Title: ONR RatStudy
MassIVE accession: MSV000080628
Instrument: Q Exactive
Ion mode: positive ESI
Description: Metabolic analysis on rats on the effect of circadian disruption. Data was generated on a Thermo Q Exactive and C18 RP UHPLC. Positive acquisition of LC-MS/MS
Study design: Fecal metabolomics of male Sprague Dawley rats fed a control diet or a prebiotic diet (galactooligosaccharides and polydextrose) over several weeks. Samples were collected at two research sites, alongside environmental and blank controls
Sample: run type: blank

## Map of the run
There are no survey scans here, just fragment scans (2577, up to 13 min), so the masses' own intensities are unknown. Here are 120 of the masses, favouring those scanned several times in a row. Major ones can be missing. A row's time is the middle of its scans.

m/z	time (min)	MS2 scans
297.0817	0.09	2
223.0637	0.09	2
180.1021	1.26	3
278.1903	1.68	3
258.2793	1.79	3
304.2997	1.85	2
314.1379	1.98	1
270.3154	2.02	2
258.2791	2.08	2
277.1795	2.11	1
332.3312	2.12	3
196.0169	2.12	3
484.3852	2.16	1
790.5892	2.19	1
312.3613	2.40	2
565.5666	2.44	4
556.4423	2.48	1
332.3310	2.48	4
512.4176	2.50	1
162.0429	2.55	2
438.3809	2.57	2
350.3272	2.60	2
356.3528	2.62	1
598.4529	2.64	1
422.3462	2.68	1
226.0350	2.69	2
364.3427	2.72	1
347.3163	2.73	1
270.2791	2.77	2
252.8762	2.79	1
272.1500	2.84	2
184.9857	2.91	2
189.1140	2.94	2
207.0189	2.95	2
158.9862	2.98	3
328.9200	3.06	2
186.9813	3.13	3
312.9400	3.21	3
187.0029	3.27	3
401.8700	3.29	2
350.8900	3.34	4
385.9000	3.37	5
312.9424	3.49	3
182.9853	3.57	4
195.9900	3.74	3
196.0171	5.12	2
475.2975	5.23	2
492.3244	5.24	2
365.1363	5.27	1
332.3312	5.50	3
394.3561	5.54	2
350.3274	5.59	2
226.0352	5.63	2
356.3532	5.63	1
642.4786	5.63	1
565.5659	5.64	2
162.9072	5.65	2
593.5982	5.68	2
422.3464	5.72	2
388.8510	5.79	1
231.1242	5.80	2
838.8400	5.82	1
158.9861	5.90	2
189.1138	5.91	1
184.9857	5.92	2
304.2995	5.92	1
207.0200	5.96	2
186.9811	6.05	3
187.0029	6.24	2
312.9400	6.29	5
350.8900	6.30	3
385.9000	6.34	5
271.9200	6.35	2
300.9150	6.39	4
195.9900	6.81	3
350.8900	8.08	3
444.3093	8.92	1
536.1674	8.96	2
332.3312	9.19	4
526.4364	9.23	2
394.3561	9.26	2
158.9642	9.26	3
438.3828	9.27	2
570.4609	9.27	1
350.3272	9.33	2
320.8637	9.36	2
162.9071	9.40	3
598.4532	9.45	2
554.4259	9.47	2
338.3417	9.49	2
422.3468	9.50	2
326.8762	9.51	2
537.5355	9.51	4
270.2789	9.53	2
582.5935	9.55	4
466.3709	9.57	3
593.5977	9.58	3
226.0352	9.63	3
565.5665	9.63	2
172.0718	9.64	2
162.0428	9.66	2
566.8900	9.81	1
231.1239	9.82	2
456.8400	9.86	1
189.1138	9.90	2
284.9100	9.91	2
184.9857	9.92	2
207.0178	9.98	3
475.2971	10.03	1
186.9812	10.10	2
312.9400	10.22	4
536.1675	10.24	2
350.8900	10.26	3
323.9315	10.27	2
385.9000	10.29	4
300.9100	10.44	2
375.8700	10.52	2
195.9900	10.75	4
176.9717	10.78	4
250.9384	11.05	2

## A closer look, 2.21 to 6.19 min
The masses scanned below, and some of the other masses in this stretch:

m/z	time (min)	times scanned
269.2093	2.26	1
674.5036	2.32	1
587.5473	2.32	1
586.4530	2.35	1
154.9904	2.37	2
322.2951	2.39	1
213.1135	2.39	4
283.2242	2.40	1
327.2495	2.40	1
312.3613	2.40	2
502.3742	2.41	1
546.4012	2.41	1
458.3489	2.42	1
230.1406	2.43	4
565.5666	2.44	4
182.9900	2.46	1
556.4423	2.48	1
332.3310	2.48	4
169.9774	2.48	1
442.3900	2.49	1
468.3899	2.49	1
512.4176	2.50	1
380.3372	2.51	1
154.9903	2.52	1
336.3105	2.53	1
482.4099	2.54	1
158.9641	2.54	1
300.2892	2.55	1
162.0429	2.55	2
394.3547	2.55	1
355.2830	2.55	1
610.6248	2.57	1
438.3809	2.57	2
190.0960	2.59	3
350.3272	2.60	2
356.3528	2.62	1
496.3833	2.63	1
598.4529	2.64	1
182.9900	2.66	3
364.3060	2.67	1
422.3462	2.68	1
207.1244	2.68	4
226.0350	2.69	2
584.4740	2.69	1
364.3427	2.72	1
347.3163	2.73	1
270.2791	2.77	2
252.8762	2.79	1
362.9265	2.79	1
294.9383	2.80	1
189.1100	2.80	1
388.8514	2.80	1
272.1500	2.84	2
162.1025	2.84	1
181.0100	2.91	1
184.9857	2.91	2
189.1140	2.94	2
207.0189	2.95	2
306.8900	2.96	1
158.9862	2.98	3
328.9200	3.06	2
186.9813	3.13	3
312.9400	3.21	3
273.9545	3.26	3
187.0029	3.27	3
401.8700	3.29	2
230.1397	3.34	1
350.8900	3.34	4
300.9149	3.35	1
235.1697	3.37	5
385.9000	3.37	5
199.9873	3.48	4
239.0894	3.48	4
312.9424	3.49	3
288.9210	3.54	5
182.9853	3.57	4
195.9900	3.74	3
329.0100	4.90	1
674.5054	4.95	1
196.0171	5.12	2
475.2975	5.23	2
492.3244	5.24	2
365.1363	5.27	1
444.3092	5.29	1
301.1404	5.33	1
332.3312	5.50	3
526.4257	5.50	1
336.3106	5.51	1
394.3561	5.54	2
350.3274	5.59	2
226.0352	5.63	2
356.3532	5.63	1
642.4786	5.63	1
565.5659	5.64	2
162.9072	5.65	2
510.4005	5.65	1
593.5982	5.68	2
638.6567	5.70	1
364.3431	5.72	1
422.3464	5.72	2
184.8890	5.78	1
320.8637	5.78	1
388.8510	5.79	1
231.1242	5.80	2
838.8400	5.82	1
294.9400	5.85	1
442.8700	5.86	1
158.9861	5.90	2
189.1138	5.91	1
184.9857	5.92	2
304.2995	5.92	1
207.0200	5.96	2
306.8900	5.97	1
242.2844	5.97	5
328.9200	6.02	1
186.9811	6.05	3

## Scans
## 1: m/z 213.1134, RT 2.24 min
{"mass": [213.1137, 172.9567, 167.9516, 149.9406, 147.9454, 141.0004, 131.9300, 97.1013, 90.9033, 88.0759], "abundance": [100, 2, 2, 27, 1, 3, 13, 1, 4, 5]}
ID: Likely inorganic or metal-containing ion.

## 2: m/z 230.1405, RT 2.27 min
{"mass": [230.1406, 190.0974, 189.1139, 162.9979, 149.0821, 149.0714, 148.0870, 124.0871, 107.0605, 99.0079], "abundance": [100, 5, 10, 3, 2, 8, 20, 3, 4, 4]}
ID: Assigned ions: 189.1139 C10H13N4+, 148.0870 C8H10N3+, 124.0871 C6H10N3+, 107.0605 C6H7N2+. Tentative composition C12H16N5+. Likely class: Diazines.

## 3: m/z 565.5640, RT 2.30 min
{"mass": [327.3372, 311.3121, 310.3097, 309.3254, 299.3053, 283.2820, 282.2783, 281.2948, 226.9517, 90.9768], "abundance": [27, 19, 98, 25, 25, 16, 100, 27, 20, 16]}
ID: Assigned ions: 310.3097 C20H40NO+, 282.2783 C18H36NO+, 281.2948 C18H37N2+. [M+H]+ of C36H72N2O2; a weak lead is N-[2-(hexadecanoylamino)ethyl]octadecanamide, CCCCCCCCCCCCCCCCCC(=O)NCCNC(=O)CCCCCCCCCCCCCCC or something close to it. Likely class: Fatty Acyls.
Possible structures for C36H72N2O2 [M+H]+ (probability):
- 42% N-[2-(hexadecanoylamino)ethyl]octadecanamide, CCCCCCCCCCCCCCCCCC(=O)NCCNC(=O)CCCCCCCCCCCCCCC
- 58% not listed

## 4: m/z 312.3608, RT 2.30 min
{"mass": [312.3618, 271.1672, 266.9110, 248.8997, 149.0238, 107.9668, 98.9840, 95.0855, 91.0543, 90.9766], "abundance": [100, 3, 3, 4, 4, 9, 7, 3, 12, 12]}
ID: Tentative composition C21H46N+. This scan alone may not settle the call.

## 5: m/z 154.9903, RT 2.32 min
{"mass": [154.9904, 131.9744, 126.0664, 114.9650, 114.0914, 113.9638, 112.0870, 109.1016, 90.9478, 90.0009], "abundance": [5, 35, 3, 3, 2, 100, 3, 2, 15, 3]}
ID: Reads as iron adduct ion (FeC4H7N2O+).

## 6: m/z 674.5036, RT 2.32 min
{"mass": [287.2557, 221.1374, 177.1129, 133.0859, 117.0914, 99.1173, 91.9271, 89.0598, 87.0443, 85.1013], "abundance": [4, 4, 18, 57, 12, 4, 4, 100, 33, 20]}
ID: Fragment formulas: 133.0859 C6H13O3+, 89.0598 C4H9O2+, 87.0443 C4H7O2+. [M+NH4]+ of C33H68O12; a weak lead is CCCCCCCCCCCOCCOCCOCCOCCOCCOCCOCCOCCOCCOCCOCCO or something close to it. Likely class: Organooxygen compounds.

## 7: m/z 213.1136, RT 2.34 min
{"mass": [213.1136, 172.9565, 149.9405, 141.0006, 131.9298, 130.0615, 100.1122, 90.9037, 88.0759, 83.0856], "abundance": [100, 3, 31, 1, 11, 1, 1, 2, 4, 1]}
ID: Likely inorganic or metal-containing ion.

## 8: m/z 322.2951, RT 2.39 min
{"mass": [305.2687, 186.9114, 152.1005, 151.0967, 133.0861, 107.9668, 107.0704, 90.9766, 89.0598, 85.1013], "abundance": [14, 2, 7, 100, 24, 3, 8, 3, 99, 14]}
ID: Precursor loses NH3 to 305.2687. Fragment formulas: 305.2687 C17H37O4+, 151.0967 C6H15O4+, 107.0704 C4H11O3+, 85.1013 C6H13+. [M+NH4]+ of C17H36O4; a weak lead is 2-[2-(2-undecoxyethoxy)ethoxy]ethanol, CCCCCCCCCCCOCCOCCOCCO or something close to it. Likely class: Organooxygen compounds.
Possible structures for C17H36O4 [M+NH4]+ (probability):
- 40% 2-[2-(2-undecoxyethoxy)ethoxy]ethanol, CCCCCCCCCCCOCCOCCOCCO
- 7% 2-[2-[2-(9-methyldecoxy)ethoxy]ethoxy]ethanol, CC(C)CCCCCCCCOCCOCCOCCO
- 53% not listed

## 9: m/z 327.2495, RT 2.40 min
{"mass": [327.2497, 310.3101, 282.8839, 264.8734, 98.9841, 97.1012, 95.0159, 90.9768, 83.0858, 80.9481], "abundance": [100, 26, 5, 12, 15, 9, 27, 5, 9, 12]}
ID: Elutes with scan 8, and together they fit one molecule, C17H36O4, as [M+NH4]+ there and [M+Na]+ here. The ion is then C17H36NaO4+.

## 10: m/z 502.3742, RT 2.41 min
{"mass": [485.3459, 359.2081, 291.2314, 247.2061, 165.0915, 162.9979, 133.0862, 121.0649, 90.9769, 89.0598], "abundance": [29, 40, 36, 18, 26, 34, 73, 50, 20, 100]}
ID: Precursor loses NH3 to 485.3459. Ion C27H52NO7+, likely [M+NH4]+ of C27H48O7; structure open. Likely class: Benzene and substituted derivatives.
Possible structures for C27H48O7 [M+NH4]+ (probability):
- 21% CCCCCCC(C)(C)c1ccc(OCCOCCOCCOCCOCCOCCO)cc1
- 14% CCCCCCCCCc1ccc(OCCOCCOCCOCCOCCOCCO)cc1
- 65% not listed

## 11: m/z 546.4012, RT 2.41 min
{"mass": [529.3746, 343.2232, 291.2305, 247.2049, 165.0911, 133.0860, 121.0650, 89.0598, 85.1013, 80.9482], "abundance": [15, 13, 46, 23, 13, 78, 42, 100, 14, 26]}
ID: Precursor loses NH3 to 529.3746. Peaks explained: 529.3746 C29H53O8+, 291.2305 C19H31O2+, 247.2049 C17H27O+, 165.0911 C10H13O2+, 121.0650 C8H9O+, 85.1013 C6H13+. [M+NH4]+ of C29H52O8; a weak lead is CCCCCCCCCc1ccc(OCCOCCOCCOCCOCCOCCOCCO)cc1 or something close to it. Likely class: Benzene and substituted derivatives.
Possible structures for C29H52O8 [M+NH4]+ (probability):
- 21% CCCCCCCCCc1ccc(OCCOCCOCCOCCOCCOCCOCCO)cc1
- 18% CCCCCCC(C)(C)c1ccc(OCCOCCOCCOCCOCCOCCOCCO)cc1
- 61% not listed

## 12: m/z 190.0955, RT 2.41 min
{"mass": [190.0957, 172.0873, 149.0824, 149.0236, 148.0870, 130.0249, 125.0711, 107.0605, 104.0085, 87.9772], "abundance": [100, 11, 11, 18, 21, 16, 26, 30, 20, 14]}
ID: No confident match or formula.

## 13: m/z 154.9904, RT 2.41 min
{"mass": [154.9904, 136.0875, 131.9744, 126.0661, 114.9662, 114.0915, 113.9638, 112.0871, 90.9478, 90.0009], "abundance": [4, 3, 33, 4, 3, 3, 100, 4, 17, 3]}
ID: Likely inorganic or metal-containing ion.

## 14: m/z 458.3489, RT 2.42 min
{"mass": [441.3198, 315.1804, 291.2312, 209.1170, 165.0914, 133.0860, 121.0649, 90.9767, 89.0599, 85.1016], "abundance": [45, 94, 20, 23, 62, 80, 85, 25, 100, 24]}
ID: Fragments: 441.3198 C25H45O6+, 315.1804 C16H27O6+, 209.1170 C12H17O3+, 165.0914 C10H13O2+, 121.0649 C8H9O+, 85.1016 C6H13+. Ion C25H48NO6+, likely [M+NH4]+ of C25H44O6; structure open. Likely class: Benzene and substituted derivatives.
Possible structures for C25H44O6 [M+NH4]+ (probability):
- 28% CCCCCCC(C)(C)c1ccc(OCCOCCOCCOCCOCCO)cc1
- 14% CCCCCCCCCc1ccc(OCCOCCOCCOCCOCCO)cc1
- 58% not listed

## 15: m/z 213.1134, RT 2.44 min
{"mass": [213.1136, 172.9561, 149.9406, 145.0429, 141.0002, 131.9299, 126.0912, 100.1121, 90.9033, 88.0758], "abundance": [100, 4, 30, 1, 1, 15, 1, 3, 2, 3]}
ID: Likely inorganic or metal-containing ion.

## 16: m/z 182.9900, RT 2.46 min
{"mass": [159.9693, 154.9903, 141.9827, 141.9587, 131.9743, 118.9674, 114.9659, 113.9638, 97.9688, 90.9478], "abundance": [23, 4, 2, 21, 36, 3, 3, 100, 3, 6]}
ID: Likely inorganic or metal-containing ion.

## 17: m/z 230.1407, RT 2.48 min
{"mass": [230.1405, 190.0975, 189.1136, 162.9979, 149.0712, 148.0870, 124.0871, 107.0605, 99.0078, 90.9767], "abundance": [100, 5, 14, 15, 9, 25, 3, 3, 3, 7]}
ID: Fragment formulas: 189.1136 C10H13N4+, 148.0870 C8H10N3+, 107.0605 C6H7N2+. Tentative composition C12H16N5+. Likely class: Diazines.

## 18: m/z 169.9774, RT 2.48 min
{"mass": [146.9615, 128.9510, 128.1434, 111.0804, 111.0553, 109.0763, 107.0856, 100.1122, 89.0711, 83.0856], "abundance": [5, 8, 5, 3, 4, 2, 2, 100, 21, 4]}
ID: No annotation.

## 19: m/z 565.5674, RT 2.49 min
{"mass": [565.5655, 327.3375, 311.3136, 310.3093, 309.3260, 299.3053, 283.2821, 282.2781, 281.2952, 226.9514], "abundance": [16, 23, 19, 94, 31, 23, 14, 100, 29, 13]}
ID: Peaks explained: 310.3093 C20H40NO+, 309.3260 C20H41N2+, 282.2781 C18H36NO+, 281.2952 C18H37N2+. [M+H]+ of C36H72N2O2; a weak lead is N-[2-(hexadecanoylamino)ethyl]octadecanamide, CCCCCCCCCCCCCCCCCC(=O)NCCNC(=O)CCCCCCCCCCCCCCC or something close to it. Likely class: Fatty Acyls.
Possible structures for C36H72N2O2 [M+H]+ (probability):
- 43% N-[2-(hexadecanoylamino)ethyl]octadecanamide, CCCCCCCCCCCCCCCCCC(=O)NCCNC(=O)CCCCCCCCCCCCCCC
- 57% not listed

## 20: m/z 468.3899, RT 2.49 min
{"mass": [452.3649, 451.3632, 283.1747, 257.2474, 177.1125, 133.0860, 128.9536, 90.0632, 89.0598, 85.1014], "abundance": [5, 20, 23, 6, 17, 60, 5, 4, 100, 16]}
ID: Precursor loses NH3 to 451.3632. Assigned ions: 451.3632 C24H51O7+, 283.1747 C12H27O7+, 257.2474 C16H33O2+, 85.1014 C6H13+. Ion C24H54NO7+, likely [M+NH4]+ of C24H50O7; structure open. Likely class: Organooxygen compounds.
Possible structures for C24H50O7 [M+NH4]+ (probability):
- 20% Hexaethylene glycol monododecyl ether, CCCCCCCCCCCCOCCOCCOCCOCCOCCOCCO
- 5% CCCCCCCCCCC(C)OCCOCCOCCOCCOCCOCCO (in silico)
- 75% not listed

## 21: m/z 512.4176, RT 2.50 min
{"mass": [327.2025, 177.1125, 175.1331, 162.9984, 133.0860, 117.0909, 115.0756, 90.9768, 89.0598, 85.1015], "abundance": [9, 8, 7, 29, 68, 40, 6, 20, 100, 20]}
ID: Peaks explained: 327.2025 C14H31O8+, 177.1125 C8H17O4+, 133.0860 C6H13O3+, 117.0909 C6H13O2+, 89.0598 C4H9O2+, 85.1015 C6H13+. Tentative composition C26H58NO8+.
Possible structures for C26H54O8 [M+NH4]+ (probability):
- 43% Dodecylheptaglycol, CCCCCCCCCCCCOCCOCCOCCOCCOCCOCCOCCO
- 57% not listed

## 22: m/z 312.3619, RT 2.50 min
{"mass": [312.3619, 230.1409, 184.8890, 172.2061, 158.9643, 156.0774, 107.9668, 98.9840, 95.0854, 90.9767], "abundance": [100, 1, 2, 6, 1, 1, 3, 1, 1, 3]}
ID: Tentative composition C21H46N+. This scan alone may not settle the call.

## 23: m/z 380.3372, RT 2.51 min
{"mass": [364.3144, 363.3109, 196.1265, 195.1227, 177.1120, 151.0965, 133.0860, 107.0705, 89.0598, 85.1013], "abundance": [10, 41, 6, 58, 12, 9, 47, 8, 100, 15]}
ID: Precursor loses NH3 to 363.3109. Assigned ions: 363.3109 C20H43O5+, 195.1227 C8H19O5+, 151.0965 C6H15O4+, 107.0705 C4H11O3+, 85.1013 C6H13+. [M+NH4]+ of C20H42O5; probably 3,6,9,12-Tetraoxatetracosan-1-ol, CCCCCCCCCCCCOCCOCCOCCOCCO or a near isomer. Likely class: Organooxygen compounds.
Possible structures for C20H42O5 [M+NH4]+ (probability):
- 34% 3,6,9,12-Tetraoxatetracosan-1-ol, CCCCCCCCCCCCOCCOCCOCCOCCO
- 9% 2-[2-[2-(2-dodecan-2-yloxyethoxy)ethoxy]ethoxy]ethanol, CCCCCCCCCCC(C)OCCOCCOCCOCCO
- 6% 2-[2-[2-(2-dodecan-3-yloxyethoxy)ethoxy]ethoxy]ethanol, CCCCCCCCCC(CC)OCCOCCOCCOCCO
- 51% not listed

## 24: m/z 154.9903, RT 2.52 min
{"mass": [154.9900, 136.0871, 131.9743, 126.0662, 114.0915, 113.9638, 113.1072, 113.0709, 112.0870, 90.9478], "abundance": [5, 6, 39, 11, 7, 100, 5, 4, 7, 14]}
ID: Likely inorganic or metal-containing ion.

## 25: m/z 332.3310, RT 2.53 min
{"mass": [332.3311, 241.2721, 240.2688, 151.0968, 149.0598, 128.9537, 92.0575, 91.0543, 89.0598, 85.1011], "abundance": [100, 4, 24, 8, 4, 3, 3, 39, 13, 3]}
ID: Fragment formulas: 240.2688 C16H34N+, 91.0543 C7H7+, 85.1011 C6H13+. [M]+ of C23H42N; probably Benzyl-dimethyl-tetradecylammonium, CCCCCCCCCCCCCC[N+](C)(C)Cc1ccccc1 or a near isomer. Likely class: Benzene and substituted derivatives.
Possible structures for C23H42N [M]+ (probability):
- 46% Benzyl-dimethyl-tetradecylammonium, CCCCCCCCCCCCCC[N+](C)(C)Cc1ccccc1
- 54% not listed

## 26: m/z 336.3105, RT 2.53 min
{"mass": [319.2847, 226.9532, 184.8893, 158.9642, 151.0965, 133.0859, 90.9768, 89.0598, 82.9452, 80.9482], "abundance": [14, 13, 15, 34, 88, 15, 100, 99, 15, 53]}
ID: Precursor loses NH3 to 319.2847. Composition C18H42NO4+; not identified further. This scan alone may not settle the call.

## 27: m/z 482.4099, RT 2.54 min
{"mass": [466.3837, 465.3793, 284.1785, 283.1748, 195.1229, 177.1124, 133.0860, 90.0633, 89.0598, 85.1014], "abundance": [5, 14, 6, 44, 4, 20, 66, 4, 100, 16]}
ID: [M+NH4]+ of C25H52O7; a weak lead is CCCCCCCCCCCCCOCCOCCOCCOCCOCCOCCO or something close to it. Likely class: Organooxygen compounds.
Possible structures for C25H52O7 [M+NH4]+ (probability):
- 30% CCCCCCCCCCCCCOCCOCCOCCOCCOCCOCCO
- 70% not listed

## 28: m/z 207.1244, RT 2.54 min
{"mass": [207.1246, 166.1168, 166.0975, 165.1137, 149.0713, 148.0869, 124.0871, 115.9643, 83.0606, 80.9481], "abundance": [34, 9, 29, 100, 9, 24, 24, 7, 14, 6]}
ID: Precursor loses C2H2O to 165.1137. Assigned ions: 166.0975 C8H12N3O+, 165.1137 C8H13N4+, 148.0869 C8H10N3+, 124.0871 C6H10N3+. Ion C10H15N4O+, likely [M+H]+ of C10H14N4O; structure open.

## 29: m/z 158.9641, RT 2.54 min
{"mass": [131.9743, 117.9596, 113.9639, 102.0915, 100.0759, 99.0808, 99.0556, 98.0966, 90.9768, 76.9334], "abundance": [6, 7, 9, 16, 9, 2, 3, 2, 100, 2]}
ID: Likely salt cluster ion.

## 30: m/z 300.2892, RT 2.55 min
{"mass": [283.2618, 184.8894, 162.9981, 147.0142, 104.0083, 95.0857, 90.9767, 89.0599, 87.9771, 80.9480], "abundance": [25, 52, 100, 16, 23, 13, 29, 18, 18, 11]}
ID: Precursor loses NH3 to 283.2618. Assigned ions: 283.2618 C18H35O2+, 95.0857 C7H11+. Composition C18H38NO2+; not identified further. Much of the strong signal is not assigned to this ion.

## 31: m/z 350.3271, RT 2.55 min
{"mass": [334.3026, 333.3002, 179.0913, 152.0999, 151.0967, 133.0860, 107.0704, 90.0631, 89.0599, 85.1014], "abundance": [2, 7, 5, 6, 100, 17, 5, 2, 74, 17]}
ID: Assigned ions: 333.3002 C19H41O4+, 151.0967 C6H15O4+, 107.0704 C4H11O3+, 85.1014 C6H13+. [M+NH4]+ of C19H40O4; a weak lead is 2-[2-(2-tridecoxyethoxy)ethoxy]ethanol, CCCCCCCCCCCCCOCCOCCOCCO or something close to it. Likely class: Organooxygen compounds.
Possible structures for C19H40O4 [M+NH4]+ (probability):
- 31% 2-[2-(2-tridecoxyethoxy)ethoxy]ethanol, CCCCCCCCCCCCCOCCOCCOCCO
- 9% 2-[2-(2-tridecan-2-yloxyethoxy)ethoxy]ethanol, CCCCCCCCCCCC(C)OCCOCCOCCO
- 60% not listed

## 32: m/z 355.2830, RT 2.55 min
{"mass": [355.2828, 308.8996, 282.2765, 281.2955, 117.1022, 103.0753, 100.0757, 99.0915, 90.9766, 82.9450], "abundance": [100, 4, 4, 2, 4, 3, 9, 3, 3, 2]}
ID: Elutes with scan 31, and the two masses fit one molecule, C19H40O4, as [M+NH4]+ there and [M+Na]+ here. So this ion is probably C19H40NaO4+.

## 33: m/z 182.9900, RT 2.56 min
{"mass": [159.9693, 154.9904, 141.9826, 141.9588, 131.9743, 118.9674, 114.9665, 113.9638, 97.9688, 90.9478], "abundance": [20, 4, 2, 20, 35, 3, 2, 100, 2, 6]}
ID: Likely inorganic or metal-containing ion.

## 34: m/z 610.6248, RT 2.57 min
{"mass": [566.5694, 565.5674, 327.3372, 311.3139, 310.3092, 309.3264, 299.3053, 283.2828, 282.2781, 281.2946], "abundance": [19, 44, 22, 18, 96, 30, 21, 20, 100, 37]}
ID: Precursor loses C2H7N to 565.5674. Tentative composition C38H80N3O2+. This ion alone may not settle the call.

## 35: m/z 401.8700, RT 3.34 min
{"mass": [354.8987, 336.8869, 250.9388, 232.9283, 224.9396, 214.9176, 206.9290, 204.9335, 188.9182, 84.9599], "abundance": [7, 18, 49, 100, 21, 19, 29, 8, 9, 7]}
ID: Likely inorganic or metal-containing ion.

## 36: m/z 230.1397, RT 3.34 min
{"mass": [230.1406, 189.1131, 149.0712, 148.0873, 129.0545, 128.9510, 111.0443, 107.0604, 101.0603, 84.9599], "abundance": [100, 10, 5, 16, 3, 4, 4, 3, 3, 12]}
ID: Assigned ions: 189.1131 C10H13N4+, 148.0873 C8H10N3+, 107.0604 C6H7N2+. Tentative composition C12H16N5+.

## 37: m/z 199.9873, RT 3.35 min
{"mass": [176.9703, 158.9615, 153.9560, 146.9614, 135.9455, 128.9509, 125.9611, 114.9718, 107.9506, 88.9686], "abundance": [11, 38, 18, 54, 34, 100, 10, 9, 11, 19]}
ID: Likely inorganic or metal-containing ion.

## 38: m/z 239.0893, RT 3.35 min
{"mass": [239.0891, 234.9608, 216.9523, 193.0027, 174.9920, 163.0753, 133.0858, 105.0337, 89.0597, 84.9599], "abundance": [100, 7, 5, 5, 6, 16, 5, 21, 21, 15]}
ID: [M+Na]+ of C10H16O5; best candidate, uncertain: Lactone G (AA-DEG), O=C1CCCCC(=O)OCCOCCO1. This ion alone may not settle the call.

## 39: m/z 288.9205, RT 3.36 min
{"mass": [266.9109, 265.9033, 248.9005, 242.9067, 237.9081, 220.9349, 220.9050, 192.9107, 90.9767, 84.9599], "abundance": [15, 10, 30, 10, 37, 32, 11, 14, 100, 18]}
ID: Likely inorganic or metal-containing ion.

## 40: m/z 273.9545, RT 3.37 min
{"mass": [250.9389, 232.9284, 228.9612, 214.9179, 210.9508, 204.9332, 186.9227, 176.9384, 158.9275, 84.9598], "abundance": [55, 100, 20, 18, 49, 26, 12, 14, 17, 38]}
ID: Likely inorganic or metal-containing ion.

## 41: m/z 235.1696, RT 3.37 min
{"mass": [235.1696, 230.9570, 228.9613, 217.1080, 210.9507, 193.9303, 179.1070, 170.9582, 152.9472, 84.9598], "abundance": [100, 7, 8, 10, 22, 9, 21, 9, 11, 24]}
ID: Precursor loses C4H8 to 179.1070. Tentative composition C15H23O2+.

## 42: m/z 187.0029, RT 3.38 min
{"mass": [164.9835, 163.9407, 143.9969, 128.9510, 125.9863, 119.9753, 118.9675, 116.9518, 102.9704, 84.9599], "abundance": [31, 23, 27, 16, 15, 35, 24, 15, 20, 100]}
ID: Likely inorganic or metal-containing ion.

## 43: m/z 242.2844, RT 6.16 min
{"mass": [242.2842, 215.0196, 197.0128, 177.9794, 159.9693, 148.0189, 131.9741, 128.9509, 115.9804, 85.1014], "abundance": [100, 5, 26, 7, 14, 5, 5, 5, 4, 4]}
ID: Composition C16H36N+; not identified further.

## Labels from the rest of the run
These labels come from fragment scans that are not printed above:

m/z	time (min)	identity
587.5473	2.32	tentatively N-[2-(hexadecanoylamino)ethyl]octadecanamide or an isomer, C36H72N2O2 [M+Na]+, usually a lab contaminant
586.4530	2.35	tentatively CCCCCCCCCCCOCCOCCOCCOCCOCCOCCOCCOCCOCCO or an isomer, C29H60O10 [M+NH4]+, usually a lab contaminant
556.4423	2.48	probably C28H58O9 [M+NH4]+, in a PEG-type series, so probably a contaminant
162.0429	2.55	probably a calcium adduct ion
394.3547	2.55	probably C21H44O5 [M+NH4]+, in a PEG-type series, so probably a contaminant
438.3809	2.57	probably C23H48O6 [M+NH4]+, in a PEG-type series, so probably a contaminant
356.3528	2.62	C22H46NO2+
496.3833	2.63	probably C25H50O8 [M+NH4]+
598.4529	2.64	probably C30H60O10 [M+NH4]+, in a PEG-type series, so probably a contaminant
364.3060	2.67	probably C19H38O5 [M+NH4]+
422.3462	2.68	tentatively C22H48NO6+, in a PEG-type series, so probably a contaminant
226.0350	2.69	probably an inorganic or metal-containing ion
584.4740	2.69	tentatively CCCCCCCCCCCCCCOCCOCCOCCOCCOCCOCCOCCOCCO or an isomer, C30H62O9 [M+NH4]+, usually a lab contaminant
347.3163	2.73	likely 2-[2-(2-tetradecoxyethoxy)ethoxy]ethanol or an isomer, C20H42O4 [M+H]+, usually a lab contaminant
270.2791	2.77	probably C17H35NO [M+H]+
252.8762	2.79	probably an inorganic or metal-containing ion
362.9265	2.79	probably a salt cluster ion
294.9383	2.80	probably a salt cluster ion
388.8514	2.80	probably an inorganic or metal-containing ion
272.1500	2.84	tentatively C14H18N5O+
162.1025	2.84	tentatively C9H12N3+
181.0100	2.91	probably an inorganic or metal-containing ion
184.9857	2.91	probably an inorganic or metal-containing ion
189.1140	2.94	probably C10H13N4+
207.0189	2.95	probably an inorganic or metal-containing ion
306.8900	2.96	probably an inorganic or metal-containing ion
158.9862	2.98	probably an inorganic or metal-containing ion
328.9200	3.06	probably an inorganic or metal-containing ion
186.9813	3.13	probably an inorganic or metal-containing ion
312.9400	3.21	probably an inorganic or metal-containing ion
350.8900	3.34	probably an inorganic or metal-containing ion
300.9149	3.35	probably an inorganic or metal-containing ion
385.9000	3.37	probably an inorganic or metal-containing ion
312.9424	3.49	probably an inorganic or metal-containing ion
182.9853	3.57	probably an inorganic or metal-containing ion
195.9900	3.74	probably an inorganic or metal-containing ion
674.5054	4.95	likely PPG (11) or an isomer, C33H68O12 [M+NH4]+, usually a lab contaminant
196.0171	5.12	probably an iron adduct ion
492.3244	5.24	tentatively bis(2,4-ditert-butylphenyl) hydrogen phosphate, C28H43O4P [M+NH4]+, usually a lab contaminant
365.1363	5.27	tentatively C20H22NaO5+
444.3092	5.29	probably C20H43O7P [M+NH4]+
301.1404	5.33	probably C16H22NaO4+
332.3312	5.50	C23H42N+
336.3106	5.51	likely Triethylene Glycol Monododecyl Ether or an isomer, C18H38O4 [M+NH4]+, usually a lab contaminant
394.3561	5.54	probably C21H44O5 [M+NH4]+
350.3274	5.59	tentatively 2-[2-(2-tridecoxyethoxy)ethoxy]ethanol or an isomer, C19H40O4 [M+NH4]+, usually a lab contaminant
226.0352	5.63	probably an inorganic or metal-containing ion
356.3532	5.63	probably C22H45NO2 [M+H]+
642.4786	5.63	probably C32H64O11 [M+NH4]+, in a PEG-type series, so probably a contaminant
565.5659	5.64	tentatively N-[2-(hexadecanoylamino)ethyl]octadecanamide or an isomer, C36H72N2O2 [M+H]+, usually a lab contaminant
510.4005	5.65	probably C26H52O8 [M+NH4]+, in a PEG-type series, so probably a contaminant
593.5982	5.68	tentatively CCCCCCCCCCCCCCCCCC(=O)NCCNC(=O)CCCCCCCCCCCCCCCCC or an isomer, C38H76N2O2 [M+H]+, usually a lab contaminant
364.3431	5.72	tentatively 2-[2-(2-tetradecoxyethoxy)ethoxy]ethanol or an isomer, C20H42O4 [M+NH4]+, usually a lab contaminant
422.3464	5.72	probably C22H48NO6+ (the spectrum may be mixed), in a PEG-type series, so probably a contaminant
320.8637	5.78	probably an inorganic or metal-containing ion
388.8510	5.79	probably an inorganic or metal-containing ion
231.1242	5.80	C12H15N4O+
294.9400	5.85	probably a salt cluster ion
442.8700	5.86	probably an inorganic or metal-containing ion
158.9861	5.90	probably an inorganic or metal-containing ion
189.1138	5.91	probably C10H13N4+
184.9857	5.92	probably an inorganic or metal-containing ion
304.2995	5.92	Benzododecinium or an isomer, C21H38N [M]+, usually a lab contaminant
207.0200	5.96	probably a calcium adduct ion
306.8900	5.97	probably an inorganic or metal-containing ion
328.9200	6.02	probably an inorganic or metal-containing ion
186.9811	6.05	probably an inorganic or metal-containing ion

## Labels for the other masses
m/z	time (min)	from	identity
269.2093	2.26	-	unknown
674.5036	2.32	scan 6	tentatively CCCCCCCCCCCOCCOCCOCCOCCOCCOCCOCCOCCOCCOCCOCCO or an isomer, C33H68O12 [M+NH4]+, usually a lab contaminant
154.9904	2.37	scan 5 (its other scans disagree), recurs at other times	probably an iron adduct ion (perhaps background, or a peak's tail)
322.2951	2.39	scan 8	tentatively 2-[2-(2-undecoxyethoxy)ethoxy]ethanol or an isomer, C17H36O4 [M+NH4]+, usually a lab contaminant
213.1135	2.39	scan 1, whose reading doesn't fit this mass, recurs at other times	unknown (perhaps background, or a peak's tail)
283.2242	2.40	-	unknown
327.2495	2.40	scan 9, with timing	probably [M+Na]+ of the molecule that gives 322.2951 (tentatively 2-[2-(2-undecoxyethoxy)ethoxy]ethanol or an isomer), usually a lab contaminant
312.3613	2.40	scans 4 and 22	tentatively C21H46N+
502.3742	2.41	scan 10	probably C27H48O7 [M+NH4]+
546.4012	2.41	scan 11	tentatively CCCCCCCCCc1ccc(OCCOCCOCCOCCOCCOCCOCCO)cc1 or an isomer, C29H52O8 [M+NH4]+, usually a lab contaminant
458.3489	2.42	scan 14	probably C25H44O6 [M+NH4]+
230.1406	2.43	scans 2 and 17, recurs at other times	tentatively C12H16N5+ (perhaps background, or a peak's tail)
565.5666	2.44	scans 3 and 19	tentatively N-[2-(hexadecanoylamino)ethyl]octadecanamide or an isomer, C36H72N2O2 [M+H]+, usually a lab contaminant
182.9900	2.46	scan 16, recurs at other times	probably an inorganic or metal-containing ion (perhaps background, or a peak's tail)
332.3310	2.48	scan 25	likely Benzyl-dimethyl-tetradecylammonium or an isomer, C23H42N [M]+, usually a lab contaminant
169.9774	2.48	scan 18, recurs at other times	unknown (perhaps background, or a peak's tail)
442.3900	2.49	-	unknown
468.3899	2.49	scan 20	probably C24H50O7 [M+NH4]+, in a PEG-type series, so probably a contaminant
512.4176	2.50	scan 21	tentatively C26H58NO8+, in a PEG-type series, so probably a contaminant
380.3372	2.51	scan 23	likely 3,6,9,12-Tetraoxatetracosan-1-ol or an isomer, C20H42O5 [M+NH4]+, usually a lab contaminant
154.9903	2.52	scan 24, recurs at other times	probably an inorganic or metal-containing ion (perhaps background, or a peak's tail)
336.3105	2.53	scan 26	probably C18H42NO4+, in a PEG-type series, so probably a contaminant
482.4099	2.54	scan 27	tentatively CCCCCCCCCCCCCOCCOCCOCCOCCOCCOCCO or an isomer, C25H52O7 [M+NH4]+, usually a lab contaminant
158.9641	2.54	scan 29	probably a salt cluster ion
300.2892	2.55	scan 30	probably C18H38NO2+ (the spectrum may be mixed)
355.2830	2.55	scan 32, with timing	probably [M+Na]+ of the molecule that gives 350.3272 (tentatively 2-[2-(2-tridecoxyethoxy)ethoxy]ethanol or an isomer), usually a lab contaminant
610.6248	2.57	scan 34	tentatively C38H80N3O2+
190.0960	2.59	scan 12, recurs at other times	unknown (perhaps background, or a peak's tail)
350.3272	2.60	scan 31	tentatively 2-[2-(2-tridecoxyethoxy)ethoxy]ethanol or an isomer, C19H40O4 [M+NH4]+, usually a lab contaminant
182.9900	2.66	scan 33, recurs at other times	probably an inorganic or metal-containing ion (perhaps background, or a peak's tail)
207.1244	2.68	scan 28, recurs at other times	probably C10H14N4O [M+H]+ (perhaps background, or a peak's tail)
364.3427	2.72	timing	probably [M+NH4]+ of the molecule that gives 347.3163 (likely 2-[2-(2-tetradecoxyethoxy)ethoxy]ethanol or an isomer), usually a lab contaminant
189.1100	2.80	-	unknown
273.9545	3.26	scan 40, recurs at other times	probably an inorganic or metal-containing ion (perhaps background, or a peak's tail)
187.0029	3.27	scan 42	probably an inorganic or metal-containing ion
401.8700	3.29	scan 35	probably an inorganic or metal-containing ion
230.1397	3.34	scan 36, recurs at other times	tentatively C12H16N5+ (perhaps background, or a peak's tail)
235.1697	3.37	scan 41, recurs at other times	tentatively C15H23O2+ (perhaps background, or a peak's tail)
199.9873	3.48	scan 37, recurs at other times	probably an inorganic or metal-containing ion (perhaps background, or a peak's tail)
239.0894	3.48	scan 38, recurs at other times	tentatively Lactone G (AA-DEG), C10H16O5 [M+Na]+, usually a lab contaminant (perhaps background, or a peak's tail)
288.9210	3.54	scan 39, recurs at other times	probably an inorganic or metal-containing ion (perhaps background, or a peak's tail)
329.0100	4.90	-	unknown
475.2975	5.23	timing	probably [M+H]+ of the molecule that gives 492.3244 (C28H43O4P), usually a lab contaminant
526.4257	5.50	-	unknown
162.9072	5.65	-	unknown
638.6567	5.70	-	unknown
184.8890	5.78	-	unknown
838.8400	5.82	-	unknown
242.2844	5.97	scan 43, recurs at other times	probably C16H36N+ (perhaps background, or a peak's tail)

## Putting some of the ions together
- At 2.39 min, 2 masses probably come from one molecule, tentatively 2-[2-(2-undecoxyethoxy)ethoxy]ethanol or an isomer (C17H36O4), usually a lab contaminant: 322.2951 [M+NH4]+ and 327.2495 [M+Na]+.
- At 2.60 min, 2 masses probably come from one molecule, tentatively 2-[2-(2-tridecoxyethoxy)ethoxy]ethanol or an isomer (C19H40O4), usually a lab contaminant: 350.3272 [M+NH4]+ and 355.2830 [M+Na]+.
- At 2.73 min, 2 masses probably come from one molecule, likely 2-[2-(2-tetradecoxyethoxy)ethoxy]ethanol or an isomer (C20H42O4), usually a lab contaminant: 347.3163 [M+H]+ and 364.3427 [M+NH4]+.
- At 5.24 min, 2 masses probably come from one molecule, tentatively bis(2,4-ditert-butylphenyl) hydrogen phosphate (C28H43O4P), usually a lab contaminant: 492.3244 [M+NH4]+ and 475.2975 [M+H]+.